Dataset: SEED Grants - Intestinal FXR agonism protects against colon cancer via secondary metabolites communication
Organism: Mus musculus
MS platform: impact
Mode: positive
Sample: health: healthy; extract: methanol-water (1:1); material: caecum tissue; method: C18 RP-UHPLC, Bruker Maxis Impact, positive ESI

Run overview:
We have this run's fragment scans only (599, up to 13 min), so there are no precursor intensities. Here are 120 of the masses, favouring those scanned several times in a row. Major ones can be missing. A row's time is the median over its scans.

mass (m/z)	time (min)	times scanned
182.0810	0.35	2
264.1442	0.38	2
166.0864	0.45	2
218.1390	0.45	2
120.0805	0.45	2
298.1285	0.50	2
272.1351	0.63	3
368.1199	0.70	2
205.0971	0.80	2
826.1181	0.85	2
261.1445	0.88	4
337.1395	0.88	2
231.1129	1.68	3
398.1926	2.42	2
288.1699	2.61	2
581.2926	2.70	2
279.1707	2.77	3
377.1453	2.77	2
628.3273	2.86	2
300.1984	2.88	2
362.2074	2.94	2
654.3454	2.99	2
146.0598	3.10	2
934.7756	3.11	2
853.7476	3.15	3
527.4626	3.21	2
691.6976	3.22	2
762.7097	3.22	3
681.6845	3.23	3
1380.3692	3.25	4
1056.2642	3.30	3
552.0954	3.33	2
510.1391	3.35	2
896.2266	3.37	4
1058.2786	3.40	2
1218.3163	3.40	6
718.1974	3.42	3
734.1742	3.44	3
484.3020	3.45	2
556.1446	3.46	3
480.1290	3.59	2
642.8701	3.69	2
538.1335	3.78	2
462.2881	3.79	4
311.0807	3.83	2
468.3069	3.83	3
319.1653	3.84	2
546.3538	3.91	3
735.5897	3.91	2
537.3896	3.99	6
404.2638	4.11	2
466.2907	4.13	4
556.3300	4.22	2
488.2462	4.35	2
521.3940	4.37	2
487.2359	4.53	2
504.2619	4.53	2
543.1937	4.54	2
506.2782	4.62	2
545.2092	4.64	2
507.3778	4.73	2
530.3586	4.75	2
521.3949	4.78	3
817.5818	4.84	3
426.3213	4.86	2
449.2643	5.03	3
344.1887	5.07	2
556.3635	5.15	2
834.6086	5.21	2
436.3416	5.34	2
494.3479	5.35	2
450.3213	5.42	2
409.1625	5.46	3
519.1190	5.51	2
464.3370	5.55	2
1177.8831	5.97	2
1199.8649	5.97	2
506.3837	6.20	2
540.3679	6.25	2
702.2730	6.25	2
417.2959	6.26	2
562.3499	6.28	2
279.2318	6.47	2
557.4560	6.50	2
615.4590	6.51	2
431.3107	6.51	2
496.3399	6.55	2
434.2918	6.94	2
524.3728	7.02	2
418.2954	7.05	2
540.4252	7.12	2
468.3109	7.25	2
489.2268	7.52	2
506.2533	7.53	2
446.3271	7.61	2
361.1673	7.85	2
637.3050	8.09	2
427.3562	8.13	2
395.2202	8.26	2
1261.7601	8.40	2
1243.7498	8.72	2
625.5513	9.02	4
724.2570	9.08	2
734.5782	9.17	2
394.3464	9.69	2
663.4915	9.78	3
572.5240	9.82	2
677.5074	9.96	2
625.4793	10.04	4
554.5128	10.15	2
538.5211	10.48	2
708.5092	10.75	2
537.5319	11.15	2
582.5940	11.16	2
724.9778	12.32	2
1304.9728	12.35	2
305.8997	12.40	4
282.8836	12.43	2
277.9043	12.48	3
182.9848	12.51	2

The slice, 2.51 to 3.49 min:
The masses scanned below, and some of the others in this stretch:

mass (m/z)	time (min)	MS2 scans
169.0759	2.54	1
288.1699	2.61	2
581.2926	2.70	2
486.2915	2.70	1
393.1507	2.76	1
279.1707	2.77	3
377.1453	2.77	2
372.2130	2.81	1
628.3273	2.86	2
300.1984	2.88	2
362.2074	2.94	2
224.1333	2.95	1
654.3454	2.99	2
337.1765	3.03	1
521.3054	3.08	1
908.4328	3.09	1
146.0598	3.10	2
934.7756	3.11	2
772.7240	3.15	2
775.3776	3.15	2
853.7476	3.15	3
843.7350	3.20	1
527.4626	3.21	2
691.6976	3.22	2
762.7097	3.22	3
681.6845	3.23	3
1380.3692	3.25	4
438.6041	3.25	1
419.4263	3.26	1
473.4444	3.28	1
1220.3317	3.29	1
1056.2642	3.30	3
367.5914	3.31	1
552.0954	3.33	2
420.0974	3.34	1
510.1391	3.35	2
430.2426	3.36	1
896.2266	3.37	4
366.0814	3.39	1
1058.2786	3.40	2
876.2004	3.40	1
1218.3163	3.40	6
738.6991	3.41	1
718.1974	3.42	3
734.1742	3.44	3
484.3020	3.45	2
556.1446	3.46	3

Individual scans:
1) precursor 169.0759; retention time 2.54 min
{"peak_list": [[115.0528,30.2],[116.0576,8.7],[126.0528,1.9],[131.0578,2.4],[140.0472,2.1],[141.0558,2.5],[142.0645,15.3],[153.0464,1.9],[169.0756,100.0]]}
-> The ion is C11H9N2+. This scan alone may not settle the call.

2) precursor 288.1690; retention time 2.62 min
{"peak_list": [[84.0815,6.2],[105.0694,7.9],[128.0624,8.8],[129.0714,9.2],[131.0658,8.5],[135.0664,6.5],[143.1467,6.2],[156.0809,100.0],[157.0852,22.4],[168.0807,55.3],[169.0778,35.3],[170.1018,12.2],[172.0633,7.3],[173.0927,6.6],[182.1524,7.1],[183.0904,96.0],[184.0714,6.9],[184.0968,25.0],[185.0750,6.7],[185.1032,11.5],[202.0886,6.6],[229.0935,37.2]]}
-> Likely formula C16H21N3O2 ([M+H]+, ion C16H22N3O2+). This scan alone may not settle the call. Estimated probability 0.73.
Peak formulas, by exact mass:
- m/z 183.0904 C12H11N2+
- m/z 168.0807 C12H10N+
- m/z 156.0809 C11H10N+
- m/z 105.0694 C8H9+
- m/z 84.0815 C5H10N+

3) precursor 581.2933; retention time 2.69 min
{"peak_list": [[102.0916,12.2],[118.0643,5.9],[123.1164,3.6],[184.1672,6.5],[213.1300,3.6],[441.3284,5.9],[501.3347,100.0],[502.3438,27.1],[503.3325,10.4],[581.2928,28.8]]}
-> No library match. No confident formula. Neutral losses: SO3 to 501.3347. Fragments with one fitting formula: 118.0643 C8H8N+, 102.0916 C5H12NO+.

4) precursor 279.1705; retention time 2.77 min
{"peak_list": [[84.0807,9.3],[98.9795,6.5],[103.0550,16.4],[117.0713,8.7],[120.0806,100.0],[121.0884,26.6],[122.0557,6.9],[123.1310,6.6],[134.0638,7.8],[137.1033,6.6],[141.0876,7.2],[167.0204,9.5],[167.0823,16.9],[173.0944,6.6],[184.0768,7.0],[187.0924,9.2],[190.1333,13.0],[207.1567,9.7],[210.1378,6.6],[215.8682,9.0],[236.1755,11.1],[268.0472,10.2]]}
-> Likely formula C15H22N2O3 ([M+H]+, ion C15H23N2O3+). Estimated probability 0.76. Likely class: Carboxylic acids and derivatives.
Peak formulas, by exact mass:
- m/z 121.0884 C8H11N+•
- m/z 120.0806 C8H10N+
- m/z 103.0550 C8H7+
- m/z 84.0807 C5H10N+

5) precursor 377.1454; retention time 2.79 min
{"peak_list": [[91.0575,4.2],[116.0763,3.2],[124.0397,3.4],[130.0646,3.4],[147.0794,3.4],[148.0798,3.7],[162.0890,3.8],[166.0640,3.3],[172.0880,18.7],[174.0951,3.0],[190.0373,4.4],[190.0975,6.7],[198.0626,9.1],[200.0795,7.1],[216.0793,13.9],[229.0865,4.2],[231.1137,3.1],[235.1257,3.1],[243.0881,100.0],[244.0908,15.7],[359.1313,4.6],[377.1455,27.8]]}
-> Likely Riboflavin, Cc1cc2nc3c(=O)[nH]c(=O)nc-3n(CC(O)C(O)C(O)CO)c2cc1C (C17H20N4O6, [M+H]+). Estimated probability 0.90. Likely class: Pteridines and derivatives.
Possible structures for C17H20N4O6 [M+H]+ (probability):
- Riboflavin, Cc1cc2nc3c(=O)[nH]c(=O)nc-3n(CC(O)C(O)C(O)CO)c2cc1C, p=0.90
- something else, p=0.10
Peak formulas, by exact mass:
- m/z 377.1455 precursor
- m/z 243.0881 C12H11N4O2+
- m/z 229.0865 C14H13O3+
- m/z 190.0975 C10H12N3O+
- m/z 172.0880 C12H12O+•

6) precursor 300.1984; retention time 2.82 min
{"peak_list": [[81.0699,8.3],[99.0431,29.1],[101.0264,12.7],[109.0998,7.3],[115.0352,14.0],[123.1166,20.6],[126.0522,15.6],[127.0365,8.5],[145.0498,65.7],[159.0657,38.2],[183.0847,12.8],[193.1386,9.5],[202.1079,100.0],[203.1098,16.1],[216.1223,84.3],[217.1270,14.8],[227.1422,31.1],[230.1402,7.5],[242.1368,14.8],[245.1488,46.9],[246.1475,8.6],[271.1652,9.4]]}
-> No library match. No confident formula. Fragments with one fitting formula: 123.1166 C9H15+, 81.0699 C6H9+.

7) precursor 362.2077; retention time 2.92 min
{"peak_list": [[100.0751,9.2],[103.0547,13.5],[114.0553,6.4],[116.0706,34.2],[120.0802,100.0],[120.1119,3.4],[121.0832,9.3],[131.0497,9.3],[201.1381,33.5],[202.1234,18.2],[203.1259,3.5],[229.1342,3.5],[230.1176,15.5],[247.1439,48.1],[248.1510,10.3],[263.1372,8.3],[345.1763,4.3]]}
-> [M+H]+ of C19H27N3O4; a weak lead is Val-Phe-Pro, CC(C)C(N)C(=O)NC(Cc1ccccc1)C(=O)N1CCCC1C(=O)O or something close to it. Estimated probability 0.52. Likely class: Carboxylic acids and derivatives.
Possible structures for C19H27N3O4 [M+H]+ (probability):
- Val-Phe-Pro, CC(C)C(N)C(=O)NC(Cc1ccccc1)C(=O)N1CCCC1C(=O)O, p=0.07
- Phe-Val-Pro, CC(C)C(NC(=O)C(N)Cc1ccccc1)C(=O)N1CCCC1C(=O)O, p=0.05
- something else, p=0.88
Peak formulas, by exact mass:
- m/z 248.1510 C14H20N2O2+•
- m/z 247.1439 C14H19N2O2+
- m/z 230.1176 C14H16NO2+
- m/z 201.1381 C13H17N2+
- m/z 131.0497 C9H7O+
- m/z 120.0802 C8H10N+
- m/z 116.0706 C5H10NO2+
- m/z 114.0553 C5H8NO2+
- m/z 103.0547 C8H7+
- m/z 100.0751 C5H10NO+

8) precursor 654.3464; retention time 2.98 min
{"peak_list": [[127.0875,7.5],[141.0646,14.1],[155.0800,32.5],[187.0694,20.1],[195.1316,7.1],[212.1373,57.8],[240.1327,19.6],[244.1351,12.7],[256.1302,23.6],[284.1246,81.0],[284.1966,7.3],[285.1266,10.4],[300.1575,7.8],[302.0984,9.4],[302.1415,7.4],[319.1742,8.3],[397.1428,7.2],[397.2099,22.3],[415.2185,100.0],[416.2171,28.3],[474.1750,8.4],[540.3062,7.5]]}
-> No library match. No confident formula.

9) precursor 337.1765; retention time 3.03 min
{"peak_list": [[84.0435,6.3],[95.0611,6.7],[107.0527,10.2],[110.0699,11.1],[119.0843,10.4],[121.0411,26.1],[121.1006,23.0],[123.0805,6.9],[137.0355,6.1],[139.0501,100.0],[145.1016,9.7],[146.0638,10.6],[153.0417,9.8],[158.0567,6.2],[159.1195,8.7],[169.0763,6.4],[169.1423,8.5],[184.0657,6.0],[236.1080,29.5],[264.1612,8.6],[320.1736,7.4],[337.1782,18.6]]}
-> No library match. No confident formula. Fragments with one fitting formula: 139.0501 C6H7N2O2+, 123.0805 C8H11O+, 121.1006 C9H13+.

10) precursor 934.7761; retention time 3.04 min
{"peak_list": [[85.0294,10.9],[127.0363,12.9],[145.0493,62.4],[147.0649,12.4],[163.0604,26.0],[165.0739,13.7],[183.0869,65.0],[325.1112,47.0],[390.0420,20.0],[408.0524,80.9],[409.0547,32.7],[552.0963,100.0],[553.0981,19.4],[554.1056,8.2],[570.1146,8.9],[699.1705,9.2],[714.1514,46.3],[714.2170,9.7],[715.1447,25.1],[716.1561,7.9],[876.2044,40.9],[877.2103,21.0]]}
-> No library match. No confident formula. Fragments with one fitting formula: 147.0649 C6H11O4+, 145.0493 C6H9O4+.

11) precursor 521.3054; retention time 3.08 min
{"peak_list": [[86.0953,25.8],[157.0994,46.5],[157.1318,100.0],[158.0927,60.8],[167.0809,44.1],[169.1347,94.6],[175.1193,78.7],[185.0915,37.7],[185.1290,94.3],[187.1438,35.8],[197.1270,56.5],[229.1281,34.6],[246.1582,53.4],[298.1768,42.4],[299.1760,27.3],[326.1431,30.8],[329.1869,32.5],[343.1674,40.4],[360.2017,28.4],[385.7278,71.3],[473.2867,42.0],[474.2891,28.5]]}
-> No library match. No confident formula. Fragments with one fitting formula: 167.0809 C8H11N2O2+.

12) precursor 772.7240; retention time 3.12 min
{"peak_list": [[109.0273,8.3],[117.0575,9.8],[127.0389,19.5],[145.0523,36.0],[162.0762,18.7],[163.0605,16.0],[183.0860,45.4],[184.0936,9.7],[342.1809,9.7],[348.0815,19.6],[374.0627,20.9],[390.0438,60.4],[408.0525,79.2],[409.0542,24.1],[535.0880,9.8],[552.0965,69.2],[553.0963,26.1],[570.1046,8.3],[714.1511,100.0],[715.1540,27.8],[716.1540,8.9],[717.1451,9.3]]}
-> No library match. No confident formula. Fragments with one fitting formula: 127.0389 C6H7O3+.

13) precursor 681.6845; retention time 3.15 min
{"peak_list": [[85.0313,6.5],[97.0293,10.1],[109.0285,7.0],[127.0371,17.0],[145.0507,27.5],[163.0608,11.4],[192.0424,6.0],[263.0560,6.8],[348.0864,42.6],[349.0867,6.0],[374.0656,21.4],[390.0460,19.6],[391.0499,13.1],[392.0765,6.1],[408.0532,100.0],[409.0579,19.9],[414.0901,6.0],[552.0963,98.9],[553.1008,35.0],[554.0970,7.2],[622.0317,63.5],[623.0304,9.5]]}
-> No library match. No confident formula. Fragments with one fitting formula: 145.0507 C7H5N4+, 109.0285 C6H5O2+.

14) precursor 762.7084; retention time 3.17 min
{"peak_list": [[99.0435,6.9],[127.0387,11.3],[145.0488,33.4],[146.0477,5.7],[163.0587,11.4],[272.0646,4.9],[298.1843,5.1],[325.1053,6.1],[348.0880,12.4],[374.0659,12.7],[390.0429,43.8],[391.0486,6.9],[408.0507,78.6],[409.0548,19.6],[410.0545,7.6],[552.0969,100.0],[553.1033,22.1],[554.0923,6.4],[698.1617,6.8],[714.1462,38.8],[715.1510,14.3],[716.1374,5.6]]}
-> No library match. No confident formula. Fragments with one fitting formula: 127.0387 C6H7O3+, 99.0435 C5H7O2+.

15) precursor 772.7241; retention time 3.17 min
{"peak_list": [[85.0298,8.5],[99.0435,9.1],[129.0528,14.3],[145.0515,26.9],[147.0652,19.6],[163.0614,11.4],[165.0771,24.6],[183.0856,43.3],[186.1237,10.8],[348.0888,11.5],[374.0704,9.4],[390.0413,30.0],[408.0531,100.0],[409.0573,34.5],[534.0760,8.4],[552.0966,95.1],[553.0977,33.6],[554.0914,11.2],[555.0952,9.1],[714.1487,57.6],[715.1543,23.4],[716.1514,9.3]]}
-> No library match. No confident formula. Fragments with one fitting formula: 147.0652 C6H11O4+, 99.0435 C5H7O2+.

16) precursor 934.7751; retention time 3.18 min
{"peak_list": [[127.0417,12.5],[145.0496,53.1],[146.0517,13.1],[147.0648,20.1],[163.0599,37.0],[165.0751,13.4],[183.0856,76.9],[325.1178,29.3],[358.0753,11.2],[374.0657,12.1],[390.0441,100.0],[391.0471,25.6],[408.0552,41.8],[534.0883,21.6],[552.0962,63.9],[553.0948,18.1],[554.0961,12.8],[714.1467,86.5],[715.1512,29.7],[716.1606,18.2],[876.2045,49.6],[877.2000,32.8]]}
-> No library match. No confident formula. Fragments with one fitting formula: 163.0599 C6H11O5+, 145.0496 C6H9O4+.

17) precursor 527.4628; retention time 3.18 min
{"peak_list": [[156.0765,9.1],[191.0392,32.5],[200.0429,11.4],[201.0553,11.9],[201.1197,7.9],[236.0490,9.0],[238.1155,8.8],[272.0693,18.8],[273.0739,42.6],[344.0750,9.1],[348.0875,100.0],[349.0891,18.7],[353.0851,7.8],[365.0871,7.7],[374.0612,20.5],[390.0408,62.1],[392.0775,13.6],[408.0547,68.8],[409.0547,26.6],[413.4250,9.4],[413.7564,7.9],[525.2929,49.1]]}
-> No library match. No confident formula. Fragments with one fitting formula: 156.0765 C6H10N3O2+.

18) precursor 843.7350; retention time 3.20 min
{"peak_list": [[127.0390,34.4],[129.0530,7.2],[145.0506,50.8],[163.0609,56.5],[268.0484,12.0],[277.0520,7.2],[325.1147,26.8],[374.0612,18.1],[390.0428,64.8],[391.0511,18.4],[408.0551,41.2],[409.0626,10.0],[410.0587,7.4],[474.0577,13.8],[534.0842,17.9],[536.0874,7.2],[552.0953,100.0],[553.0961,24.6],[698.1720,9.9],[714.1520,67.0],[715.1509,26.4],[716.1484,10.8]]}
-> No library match. No confident formula. Fragments with one fitting formula: 145.0506 C7H5N4+, 127.0390 C6H7O3+.

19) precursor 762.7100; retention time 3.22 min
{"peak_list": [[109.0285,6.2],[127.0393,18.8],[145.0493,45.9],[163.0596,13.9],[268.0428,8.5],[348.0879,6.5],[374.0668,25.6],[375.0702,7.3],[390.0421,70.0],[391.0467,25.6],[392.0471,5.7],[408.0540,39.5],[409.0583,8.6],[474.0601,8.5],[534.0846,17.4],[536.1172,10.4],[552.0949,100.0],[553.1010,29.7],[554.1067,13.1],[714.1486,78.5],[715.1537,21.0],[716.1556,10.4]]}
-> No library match. No confident formula. Fragments with one fitting formula: 145.0493 C6H9O4+, 127.0393 C6H7O3+, 109.0285 C6H5O2+.

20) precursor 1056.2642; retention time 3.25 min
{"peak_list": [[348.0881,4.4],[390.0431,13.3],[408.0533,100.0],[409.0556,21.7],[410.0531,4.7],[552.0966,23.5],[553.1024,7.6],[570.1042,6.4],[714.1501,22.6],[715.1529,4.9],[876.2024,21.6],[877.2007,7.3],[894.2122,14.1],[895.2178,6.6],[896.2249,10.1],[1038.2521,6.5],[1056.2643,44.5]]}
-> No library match. No confident formula. Neutral losses: C6H10O5 to 894.2122, C6H12O6 to 876.2024.

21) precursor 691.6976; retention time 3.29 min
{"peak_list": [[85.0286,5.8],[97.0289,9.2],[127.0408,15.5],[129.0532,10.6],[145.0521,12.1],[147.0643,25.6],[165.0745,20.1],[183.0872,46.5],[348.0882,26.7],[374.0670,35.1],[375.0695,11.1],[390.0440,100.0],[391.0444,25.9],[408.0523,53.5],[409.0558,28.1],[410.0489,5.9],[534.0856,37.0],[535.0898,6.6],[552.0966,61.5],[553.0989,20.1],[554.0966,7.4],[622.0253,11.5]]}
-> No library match. No confident formula. Fragments with one fitting formula: 85.0286 C4H5O2+.

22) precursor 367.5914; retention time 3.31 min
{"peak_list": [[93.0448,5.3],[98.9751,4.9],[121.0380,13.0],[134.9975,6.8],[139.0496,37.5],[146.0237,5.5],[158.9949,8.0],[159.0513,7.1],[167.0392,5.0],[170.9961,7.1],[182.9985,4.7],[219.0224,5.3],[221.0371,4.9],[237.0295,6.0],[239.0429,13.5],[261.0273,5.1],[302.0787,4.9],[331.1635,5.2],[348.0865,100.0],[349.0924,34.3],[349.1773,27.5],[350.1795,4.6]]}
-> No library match. No confident formula. Fragments with one fitting formula: 139.0496 C6H7N2O2+, 93.0448 C5H5N2+.

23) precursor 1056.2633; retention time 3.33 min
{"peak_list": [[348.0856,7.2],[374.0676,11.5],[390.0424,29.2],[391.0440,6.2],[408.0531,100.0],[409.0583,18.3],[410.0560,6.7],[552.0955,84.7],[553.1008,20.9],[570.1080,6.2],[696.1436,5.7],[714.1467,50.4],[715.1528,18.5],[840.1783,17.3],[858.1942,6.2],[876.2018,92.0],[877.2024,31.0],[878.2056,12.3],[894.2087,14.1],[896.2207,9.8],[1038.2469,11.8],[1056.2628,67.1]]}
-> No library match. No confident formula. Neutral losses: C6H10O5 to 894.2087, C6H12O6 to 876.2018.

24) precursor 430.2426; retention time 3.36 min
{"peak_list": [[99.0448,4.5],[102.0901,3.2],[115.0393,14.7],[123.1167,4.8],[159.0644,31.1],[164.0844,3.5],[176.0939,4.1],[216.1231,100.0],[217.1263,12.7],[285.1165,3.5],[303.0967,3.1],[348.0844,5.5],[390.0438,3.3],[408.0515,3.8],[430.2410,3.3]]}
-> Likely COC(=O)CCC(=O)OCCN1C(C)(C)CC(OC(=O)CCC(=O)OC)CC1(C)C (C21H35NO8, [M+H]+). Estimated probability 0.74.
Possible structures for C21H35NO8 [M+H]+ (probability):
- COC(=O)CCC(=O)OCCN1C(C)(C)CC(OC(=O)CCC(=O)OC)CC1(C)C, p=0.74
- something else, p=0.26
Peak formulas, by exact mass:
- m/z 430.2410 precursor
- m/z 216.1231 C10H18NO4+
- m/z 159.0644 C7H11O4+
- m/z 123.1167 C9H15+
- m/z 115.0393 C5H7O3+
- m/z 99.0448 C5H7O2+

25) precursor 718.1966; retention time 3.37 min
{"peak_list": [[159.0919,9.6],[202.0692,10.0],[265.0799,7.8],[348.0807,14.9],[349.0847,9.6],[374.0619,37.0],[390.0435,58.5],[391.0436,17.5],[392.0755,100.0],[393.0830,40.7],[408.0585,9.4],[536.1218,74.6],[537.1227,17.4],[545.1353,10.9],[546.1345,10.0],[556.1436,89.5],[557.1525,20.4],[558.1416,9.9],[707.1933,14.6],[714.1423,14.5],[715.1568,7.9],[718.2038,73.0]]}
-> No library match. No confident formula. Neutral losses: C6H10O5 to 556.1436. Fragments with one fitting formula: 159.0919 C10H11N2+.

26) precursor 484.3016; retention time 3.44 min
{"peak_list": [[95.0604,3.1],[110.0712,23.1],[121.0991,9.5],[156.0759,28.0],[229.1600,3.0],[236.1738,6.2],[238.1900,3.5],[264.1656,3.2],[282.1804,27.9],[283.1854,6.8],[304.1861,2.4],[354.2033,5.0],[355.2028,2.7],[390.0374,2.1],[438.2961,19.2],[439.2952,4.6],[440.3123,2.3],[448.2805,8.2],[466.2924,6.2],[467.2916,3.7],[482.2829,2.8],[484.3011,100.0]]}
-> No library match. No confident formula. Neutral losses: 2 H2O to 448.2805, CH2O2 to 438.2961. Fragments with one fitting formula: 156.0759 C6H10N3O2+, 110.0712 C5H8N3+, 95.0604 C5H7N2+.

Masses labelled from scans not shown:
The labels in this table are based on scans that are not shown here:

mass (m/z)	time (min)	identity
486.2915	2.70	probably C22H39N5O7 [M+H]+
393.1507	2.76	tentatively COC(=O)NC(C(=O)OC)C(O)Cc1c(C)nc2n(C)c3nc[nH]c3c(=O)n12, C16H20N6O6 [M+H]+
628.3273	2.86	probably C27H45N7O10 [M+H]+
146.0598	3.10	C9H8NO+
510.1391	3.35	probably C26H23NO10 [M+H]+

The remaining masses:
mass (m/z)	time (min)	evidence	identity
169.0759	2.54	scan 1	probably C11H9N2+
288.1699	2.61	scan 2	probably C16H21N3O2 [M+H]+
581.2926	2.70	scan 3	unknown
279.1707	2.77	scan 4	probably C15H22N2O3 [M+H]+
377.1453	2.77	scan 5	likely Riboflavin, C17H20N4O6 [M+H]+
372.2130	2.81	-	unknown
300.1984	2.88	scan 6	unknown
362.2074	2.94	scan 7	tentatively Val-Phe-Pro or an isomer, C19H27N3O4 [M+H]+
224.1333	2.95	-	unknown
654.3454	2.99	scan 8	unknown
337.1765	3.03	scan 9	unknown
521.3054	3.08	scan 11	unknown
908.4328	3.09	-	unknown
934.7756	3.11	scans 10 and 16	unknown
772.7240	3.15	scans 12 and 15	unknown
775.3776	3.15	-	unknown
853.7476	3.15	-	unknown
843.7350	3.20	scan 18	unknown
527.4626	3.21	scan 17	unknown
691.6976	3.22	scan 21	unknown
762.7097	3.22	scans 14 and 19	unknown
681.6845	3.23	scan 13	unknown
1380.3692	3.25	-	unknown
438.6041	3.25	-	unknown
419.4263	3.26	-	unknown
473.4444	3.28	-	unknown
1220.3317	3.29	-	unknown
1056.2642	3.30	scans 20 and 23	unknown
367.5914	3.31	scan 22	unknown
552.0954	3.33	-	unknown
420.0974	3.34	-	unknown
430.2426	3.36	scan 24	likely COC(=O)CCC(=O)OCCN1C(C)(C)CC(OC(=O)CCC(=O)OC)CC1(C)C, C21H35NO8 [M+H]+, usually a lab contaminant
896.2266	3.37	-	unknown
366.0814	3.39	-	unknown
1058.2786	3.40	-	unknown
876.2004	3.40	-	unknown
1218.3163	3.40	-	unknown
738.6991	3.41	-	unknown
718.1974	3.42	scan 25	unknown
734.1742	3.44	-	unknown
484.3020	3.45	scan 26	unknown
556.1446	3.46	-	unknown